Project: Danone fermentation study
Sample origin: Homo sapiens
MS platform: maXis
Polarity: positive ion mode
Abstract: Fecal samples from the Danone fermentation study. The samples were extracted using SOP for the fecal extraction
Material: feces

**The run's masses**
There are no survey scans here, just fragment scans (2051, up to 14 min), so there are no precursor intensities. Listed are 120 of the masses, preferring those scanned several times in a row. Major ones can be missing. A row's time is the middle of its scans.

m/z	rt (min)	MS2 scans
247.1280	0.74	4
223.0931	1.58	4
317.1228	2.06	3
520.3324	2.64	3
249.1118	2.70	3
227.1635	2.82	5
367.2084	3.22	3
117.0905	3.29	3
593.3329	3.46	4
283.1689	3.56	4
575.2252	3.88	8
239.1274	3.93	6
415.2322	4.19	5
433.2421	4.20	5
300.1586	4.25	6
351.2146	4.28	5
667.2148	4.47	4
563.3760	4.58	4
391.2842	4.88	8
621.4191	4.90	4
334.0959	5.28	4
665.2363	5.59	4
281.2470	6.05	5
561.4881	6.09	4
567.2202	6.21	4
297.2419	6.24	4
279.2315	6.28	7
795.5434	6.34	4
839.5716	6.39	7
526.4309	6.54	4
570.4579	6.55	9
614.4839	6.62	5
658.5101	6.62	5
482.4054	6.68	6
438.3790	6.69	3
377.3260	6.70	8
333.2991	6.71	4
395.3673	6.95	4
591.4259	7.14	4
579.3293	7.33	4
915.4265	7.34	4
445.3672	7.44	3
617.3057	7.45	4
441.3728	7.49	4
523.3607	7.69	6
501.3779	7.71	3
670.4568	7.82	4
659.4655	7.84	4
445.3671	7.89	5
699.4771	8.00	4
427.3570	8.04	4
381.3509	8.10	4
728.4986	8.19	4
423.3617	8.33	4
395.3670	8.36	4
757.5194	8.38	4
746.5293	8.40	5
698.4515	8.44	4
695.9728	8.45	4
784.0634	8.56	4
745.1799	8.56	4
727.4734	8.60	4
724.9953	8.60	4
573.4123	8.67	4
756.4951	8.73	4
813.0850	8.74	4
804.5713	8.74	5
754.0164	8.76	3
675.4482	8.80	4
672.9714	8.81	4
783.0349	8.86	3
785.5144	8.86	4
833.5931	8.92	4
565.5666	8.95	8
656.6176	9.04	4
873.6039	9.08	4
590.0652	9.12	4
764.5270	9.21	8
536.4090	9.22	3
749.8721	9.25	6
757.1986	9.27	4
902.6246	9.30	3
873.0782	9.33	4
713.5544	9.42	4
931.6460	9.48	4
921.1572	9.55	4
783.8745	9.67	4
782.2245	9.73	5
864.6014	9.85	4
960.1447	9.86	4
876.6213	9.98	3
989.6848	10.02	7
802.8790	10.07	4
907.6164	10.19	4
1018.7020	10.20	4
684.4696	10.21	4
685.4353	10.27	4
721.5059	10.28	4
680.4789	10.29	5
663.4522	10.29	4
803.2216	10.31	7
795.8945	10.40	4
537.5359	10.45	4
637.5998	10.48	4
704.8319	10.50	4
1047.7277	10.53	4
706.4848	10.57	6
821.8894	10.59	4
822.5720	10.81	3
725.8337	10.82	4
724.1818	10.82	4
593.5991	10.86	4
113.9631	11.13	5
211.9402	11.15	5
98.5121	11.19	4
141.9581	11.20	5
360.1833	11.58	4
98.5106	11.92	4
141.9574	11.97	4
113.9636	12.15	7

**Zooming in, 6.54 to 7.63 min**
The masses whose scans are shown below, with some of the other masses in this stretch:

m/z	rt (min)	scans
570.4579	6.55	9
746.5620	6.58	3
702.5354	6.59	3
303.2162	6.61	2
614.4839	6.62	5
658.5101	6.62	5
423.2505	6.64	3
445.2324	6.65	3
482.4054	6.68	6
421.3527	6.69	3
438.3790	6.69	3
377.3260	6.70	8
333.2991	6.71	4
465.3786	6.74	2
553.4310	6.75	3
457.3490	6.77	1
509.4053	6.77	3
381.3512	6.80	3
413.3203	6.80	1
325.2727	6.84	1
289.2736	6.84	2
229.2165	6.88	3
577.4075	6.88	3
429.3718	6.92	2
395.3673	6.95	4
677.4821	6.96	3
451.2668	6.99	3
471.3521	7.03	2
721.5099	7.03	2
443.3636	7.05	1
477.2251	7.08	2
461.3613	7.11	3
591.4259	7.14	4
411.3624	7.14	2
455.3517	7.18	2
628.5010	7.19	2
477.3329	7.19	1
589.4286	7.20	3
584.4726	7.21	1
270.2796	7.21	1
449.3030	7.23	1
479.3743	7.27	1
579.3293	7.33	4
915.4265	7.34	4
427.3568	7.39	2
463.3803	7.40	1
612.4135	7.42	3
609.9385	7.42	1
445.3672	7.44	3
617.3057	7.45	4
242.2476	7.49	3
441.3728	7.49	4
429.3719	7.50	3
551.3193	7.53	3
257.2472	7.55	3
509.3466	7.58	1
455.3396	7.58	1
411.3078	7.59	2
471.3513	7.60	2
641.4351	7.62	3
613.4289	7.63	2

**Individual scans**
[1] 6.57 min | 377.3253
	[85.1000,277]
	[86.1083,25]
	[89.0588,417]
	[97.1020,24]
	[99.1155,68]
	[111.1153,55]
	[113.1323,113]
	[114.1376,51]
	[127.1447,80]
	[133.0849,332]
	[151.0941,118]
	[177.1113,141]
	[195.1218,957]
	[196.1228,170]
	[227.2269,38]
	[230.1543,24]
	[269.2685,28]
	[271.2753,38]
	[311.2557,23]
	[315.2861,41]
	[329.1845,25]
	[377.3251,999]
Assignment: Tentatively 2-[2-[2-(2-tridecoxyethoxy)ethoxy]ethoxy]ethanol, CCCCCCCCCCCCCOCCOCCOCCOCCO or a related isomer (C21H44O5, [M+H]+). (p = 0.51). Likely class: Organooxygen compounds. A better scan would help confirm this.
Peak assignments: 113.1323: C8H17+ | 195.1218: C8H19O5+ | 377.3251: precursor

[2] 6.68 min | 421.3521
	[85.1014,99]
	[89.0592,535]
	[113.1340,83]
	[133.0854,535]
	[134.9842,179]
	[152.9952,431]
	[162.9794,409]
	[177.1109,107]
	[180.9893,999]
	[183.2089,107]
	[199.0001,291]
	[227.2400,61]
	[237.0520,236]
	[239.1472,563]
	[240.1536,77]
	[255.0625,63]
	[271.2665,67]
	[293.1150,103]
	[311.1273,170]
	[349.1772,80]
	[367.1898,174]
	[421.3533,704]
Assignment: Likely formula C23H48O6 ([M+H]+, ion C23H49O6+). Much of the strong signal is not assigned to this ion.

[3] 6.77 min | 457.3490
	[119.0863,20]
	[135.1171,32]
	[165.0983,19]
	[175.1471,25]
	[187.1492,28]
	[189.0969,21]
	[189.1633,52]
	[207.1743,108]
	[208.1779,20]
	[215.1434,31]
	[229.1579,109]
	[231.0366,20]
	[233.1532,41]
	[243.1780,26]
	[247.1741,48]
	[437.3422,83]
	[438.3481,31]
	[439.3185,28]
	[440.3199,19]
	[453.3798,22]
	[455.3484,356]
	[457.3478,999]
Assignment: Losses from the precursor: HF to 437.3422. Low-mass fragments fit 135.1171 C10H15+, 119.0863 C9H11+.

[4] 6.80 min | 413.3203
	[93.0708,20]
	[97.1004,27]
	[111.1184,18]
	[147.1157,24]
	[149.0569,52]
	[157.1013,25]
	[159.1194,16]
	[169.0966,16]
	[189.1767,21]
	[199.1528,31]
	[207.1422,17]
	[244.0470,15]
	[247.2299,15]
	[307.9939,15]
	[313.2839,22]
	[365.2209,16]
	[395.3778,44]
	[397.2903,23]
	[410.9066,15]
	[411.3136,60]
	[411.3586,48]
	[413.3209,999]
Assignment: Low-mass fragments fit 157.1013 C12H13+, 147.1157 C11H15+, 97.1004 C7H13+.

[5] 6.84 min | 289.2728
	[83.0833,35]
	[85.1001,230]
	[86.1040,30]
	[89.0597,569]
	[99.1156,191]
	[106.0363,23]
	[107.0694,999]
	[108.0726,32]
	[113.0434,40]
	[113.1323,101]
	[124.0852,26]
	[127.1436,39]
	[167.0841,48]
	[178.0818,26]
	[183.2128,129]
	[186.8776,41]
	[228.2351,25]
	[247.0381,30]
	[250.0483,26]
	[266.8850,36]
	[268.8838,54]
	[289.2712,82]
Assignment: Likely formula C17H36O3 ([M+H]+, ion C17H37O3+). A better scan would help confirm this. (p = 0.79).
Peak assignments: 85.1001: C6H13+ | 107.0694: C4H11O3+ | 113.1323: C8H17+ | 289.2712: precursor

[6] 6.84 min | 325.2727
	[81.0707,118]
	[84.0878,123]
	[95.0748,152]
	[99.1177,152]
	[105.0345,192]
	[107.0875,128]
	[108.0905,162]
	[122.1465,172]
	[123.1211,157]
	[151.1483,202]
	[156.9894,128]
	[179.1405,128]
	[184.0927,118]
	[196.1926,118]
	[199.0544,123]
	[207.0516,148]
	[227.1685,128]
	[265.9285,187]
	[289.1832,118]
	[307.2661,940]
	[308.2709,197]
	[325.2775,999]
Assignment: Ion formula probably C20H37O3+.

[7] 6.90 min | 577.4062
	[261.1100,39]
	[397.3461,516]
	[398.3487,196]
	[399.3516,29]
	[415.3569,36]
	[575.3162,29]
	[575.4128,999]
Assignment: Ion formula probably C34H57O7+. A better scan would help confirm this. Much of the strong signal is not assigned to this ion.

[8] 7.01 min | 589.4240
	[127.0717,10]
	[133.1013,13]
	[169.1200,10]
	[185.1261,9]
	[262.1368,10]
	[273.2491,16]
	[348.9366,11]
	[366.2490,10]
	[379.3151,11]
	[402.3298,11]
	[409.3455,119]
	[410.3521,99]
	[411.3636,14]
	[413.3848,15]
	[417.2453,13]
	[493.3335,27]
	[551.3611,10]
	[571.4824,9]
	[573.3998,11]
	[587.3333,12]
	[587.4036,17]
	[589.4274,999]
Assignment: Ion formula probably C39H57O4+. (p = 0.59).
Peak assignments: 133.1013: C10H13+ | 409.3455: C29H45O+ | 410.3521: C29H46O+• | 411.3636: C29H47O+ | 589.4274: precursor

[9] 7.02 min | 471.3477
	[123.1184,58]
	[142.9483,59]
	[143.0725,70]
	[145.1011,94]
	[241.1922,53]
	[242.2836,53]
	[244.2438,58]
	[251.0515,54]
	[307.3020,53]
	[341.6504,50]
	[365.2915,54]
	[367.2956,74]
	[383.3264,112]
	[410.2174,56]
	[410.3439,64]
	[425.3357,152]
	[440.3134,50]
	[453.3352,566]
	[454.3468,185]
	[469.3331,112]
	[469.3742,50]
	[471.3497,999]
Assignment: Losses from the precursor: H2O to 453.3352. Low-mass fragments fit 145.1011 C11H13+.

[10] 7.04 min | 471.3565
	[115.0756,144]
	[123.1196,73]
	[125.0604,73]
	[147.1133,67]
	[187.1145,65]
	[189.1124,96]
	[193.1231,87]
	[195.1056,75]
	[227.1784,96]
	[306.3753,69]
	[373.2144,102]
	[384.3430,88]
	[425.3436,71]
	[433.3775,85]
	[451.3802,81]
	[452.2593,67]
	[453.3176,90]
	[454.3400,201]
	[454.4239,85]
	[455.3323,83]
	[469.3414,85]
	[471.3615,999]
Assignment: Low-mass fragments fit 125.0604 C7H9O2+, 115.0756 C6H11O2+.

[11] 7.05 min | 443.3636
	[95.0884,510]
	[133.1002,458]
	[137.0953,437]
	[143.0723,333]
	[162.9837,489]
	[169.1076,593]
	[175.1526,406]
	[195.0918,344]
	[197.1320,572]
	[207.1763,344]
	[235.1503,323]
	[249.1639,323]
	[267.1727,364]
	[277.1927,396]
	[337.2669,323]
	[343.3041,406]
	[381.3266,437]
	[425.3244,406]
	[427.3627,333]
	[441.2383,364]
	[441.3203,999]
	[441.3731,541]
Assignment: Low-mass fragments fit 169.1076 C7H13N4O+, 133.1002 C10H13+.

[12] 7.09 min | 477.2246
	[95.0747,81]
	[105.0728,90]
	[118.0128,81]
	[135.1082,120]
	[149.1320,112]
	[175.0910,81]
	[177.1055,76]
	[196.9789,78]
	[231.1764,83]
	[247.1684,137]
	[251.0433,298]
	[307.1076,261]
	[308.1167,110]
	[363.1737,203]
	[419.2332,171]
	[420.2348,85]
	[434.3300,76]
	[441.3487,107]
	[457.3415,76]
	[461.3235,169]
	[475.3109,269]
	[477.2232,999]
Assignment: Low-mass fragments fit 149.1320 C11H17+.

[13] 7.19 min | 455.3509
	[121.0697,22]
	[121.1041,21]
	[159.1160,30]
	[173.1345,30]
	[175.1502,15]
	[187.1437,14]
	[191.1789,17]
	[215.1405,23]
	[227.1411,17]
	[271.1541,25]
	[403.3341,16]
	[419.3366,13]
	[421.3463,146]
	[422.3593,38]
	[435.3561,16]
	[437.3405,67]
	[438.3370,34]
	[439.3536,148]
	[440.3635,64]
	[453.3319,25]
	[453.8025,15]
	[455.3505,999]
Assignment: Ion formula probably C30H47O3+.

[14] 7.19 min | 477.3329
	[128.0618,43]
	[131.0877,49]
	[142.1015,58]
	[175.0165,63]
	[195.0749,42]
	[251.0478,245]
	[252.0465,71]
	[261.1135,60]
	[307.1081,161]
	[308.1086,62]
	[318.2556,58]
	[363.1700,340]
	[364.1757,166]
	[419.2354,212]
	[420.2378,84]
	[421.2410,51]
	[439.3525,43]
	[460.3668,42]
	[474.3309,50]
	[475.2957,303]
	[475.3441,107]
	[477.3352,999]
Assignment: The ion is C30H46NaO3+. Another ion of the same compound would help confirm this. Much of the strong signal is not assigned to this ion.

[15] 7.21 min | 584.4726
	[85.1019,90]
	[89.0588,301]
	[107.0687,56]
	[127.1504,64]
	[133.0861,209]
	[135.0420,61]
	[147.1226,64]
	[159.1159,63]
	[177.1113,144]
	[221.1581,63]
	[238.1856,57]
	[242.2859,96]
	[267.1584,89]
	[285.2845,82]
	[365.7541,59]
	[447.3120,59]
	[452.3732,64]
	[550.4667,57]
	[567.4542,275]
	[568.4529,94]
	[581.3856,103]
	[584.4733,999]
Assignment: Ion formula probably C30H66NO9+.

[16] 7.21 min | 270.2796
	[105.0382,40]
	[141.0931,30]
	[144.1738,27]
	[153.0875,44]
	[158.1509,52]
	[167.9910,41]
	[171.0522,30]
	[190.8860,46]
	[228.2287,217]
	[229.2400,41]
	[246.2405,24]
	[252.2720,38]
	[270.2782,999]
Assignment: The ion is C17H36NO+.

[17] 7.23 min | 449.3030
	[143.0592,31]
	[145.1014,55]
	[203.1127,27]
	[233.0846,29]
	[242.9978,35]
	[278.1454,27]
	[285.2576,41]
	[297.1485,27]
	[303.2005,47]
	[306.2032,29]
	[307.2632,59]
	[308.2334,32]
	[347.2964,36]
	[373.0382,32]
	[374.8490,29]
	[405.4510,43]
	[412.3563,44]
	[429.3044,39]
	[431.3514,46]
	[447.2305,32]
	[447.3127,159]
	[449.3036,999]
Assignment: Low-mass fragments fit 145.1014 C11H13+.

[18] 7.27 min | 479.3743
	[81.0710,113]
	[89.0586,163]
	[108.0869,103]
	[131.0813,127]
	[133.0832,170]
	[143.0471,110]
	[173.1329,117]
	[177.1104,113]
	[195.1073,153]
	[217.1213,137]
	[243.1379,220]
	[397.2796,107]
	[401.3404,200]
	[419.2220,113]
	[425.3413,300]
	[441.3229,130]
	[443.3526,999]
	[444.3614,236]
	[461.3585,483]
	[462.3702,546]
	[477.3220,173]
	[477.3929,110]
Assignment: Ion formula probably C29H51O5+. (p = 0.85).
Peak assignments: 173.1329: C13H17+ | 217.1213: C14H17O2+ | 243.1379: C16H19O2+ | 401.3404: C27H45O2+ (loss of C2H6O3) | 425.3413: C29H45O2+ (loss of 3 H2O) | 443.3526: C29H47O3+ (loss of 2 H2O) | 444.3614: C29H48O3+• | 462.3702: C29H50O4+•

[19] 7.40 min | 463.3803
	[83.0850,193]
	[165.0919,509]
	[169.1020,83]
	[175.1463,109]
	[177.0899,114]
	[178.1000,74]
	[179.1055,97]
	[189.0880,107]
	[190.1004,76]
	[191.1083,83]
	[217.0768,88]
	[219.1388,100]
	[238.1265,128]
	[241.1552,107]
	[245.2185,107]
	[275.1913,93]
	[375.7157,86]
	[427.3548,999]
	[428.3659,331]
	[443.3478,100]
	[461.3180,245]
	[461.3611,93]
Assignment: Ion formula probably C29H51O4+. A better scan would help confirm this. (p = 0.82).
Peak assignments: 83.0850: C6H11+ | 177.0899: C11H13O2+ | 179.1055: C11H15O2+ | 219.1388: C14H19O2+ | 427.3548: C29H47O2+ (loss of 2 H2O) | 428.3659: C29H48O2+•

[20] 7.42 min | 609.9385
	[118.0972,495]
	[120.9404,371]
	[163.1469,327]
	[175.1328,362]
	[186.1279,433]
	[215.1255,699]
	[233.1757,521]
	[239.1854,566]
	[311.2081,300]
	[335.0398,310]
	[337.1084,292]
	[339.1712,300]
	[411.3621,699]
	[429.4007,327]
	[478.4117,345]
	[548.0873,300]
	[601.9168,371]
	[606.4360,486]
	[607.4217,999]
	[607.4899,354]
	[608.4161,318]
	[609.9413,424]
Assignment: Low-mass fragments fit 118.0972 C4H12N3O+.

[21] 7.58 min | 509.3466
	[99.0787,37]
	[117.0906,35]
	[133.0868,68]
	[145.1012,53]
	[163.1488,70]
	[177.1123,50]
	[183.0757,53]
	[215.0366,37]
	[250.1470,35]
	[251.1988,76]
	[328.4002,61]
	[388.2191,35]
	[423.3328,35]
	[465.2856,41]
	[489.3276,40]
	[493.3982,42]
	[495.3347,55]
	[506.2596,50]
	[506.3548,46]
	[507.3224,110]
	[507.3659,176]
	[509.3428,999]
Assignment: Low-mass fragments fit 163.1488 C12H19+, 145.1012 C11H13+.

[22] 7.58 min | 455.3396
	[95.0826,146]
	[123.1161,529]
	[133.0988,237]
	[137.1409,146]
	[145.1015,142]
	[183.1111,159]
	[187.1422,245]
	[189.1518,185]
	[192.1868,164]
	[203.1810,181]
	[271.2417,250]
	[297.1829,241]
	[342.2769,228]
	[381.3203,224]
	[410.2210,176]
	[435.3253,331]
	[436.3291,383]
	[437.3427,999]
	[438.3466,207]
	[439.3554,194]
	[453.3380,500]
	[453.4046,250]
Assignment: Low-mass fragments fit 145.1015 C11H13+, 123.1161 C9H15+.

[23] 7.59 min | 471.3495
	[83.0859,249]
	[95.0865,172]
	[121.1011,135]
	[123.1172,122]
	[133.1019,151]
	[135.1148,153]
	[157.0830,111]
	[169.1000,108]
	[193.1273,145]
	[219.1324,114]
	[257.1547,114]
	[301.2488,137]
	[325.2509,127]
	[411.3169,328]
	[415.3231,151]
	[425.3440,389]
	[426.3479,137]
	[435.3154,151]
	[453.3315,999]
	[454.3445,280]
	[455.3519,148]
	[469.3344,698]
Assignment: The ion is C30H47O4+. A better scan would help confirm this.

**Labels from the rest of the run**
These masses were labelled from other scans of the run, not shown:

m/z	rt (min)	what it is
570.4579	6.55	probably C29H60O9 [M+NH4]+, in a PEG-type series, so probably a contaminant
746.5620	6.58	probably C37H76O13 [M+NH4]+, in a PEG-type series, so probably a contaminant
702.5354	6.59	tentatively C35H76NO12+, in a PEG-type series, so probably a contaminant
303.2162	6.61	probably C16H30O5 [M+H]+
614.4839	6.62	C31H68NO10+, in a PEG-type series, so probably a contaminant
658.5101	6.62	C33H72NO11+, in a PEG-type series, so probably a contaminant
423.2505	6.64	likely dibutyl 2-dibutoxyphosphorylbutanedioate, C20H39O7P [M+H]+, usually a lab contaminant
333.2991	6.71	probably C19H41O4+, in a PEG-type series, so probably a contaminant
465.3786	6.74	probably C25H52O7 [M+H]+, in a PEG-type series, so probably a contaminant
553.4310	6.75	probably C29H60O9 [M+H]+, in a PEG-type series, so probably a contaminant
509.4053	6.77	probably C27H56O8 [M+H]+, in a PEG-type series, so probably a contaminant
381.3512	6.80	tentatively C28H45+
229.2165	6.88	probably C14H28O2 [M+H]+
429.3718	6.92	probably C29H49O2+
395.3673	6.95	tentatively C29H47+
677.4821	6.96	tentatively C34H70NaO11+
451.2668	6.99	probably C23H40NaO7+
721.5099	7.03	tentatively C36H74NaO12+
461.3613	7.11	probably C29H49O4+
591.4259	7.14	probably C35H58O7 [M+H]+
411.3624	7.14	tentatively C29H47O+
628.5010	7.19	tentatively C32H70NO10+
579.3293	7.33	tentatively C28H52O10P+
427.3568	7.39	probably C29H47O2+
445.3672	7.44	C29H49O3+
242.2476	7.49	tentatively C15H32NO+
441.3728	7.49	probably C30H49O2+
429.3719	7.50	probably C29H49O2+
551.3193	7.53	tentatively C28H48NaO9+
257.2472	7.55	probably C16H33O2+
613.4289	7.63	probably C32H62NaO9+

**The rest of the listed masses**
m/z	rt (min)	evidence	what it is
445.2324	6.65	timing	probably [M+Na]+ of the molecule that gives 423.2505 (likely dibutyl 2-dibutoxyphosphorylbutanedioate), usually a lab contaminant
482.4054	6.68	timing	probably [M+NH4]+ of the molecule that gives 465.3786 (C25H52O7), in a PEG-type series, so probably a contaminant
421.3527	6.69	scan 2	probably C23H48O6 [M+H]+ (the spectrum may be mixed), in a PEG-type series, so probably a contaminant
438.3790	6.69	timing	probably [M+NH4]+ of the molecule that gives 421.3527 (C23H48O6), in a PEG-type series, so probably a contaminant
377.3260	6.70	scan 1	tentatively 2-[2-[2-(2-tridecoxyethoxy)ethoxy]ethoxy]ethanol or an isomer, C21H44O5 [M+H]+, usually a lab contaminant
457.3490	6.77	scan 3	unlabelled
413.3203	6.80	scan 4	unlabelled
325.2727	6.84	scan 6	tentatively C20H37O3+
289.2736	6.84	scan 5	probably C17H36O3 [M+H]+, in a PEG-type series, so probably a contaminant
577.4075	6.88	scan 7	tentatively C34H57O7+ (the spectrum may be mixed)
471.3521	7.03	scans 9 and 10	unlabelled
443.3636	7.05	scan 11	unlabelled
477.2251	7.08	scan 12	unlabelled
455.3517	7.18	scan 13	tentatively C30H47O3+
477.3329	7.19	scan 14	probably C30H46NaO3+ (the spectrum may be mixed)
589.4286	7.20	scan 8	tentatively C39H57O4+
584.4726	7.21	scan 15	tentatively C30H66NO9+
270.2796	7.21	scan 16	probably C17H36NO+
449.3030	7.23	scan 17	unlabelled
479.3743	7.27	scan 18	tentatively C29H51O5+
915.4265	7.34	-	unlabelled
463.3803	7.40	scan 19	tentatively C29H51O4+
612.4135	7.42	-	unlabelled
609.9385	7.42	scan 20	unlabelled
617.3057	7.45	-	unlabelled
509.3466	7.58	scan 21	unlabelled
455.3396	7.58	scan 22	unlabelled
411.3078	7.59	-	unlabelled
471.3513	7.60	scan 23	probably C30H47O4+
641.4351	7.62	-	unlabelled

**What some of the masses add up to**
- At 6.64 min, 2 masses probably come from one molecule, likely dibutyl 2-dibutoxyphosphorylbutanedioate (C20H39O7P), usually a lab contaminant: 423.2505 [M+H]+ and 445.2324 [M+Na]+.
- At 6.69 min, 2 masses probably come from one molecule, C23H48O6, in a PEG-type series, so probably a contaminant: 421.3527 [M+H]+ and 438.3790 [M+NH4]+.
- At 6.74 min, 2 masses probably come from one molecule, C25H52O7, in a PEG-type series, so probably a contaminant: 465.3786 [M+H]+ and 482.4054 [M+NH4]+.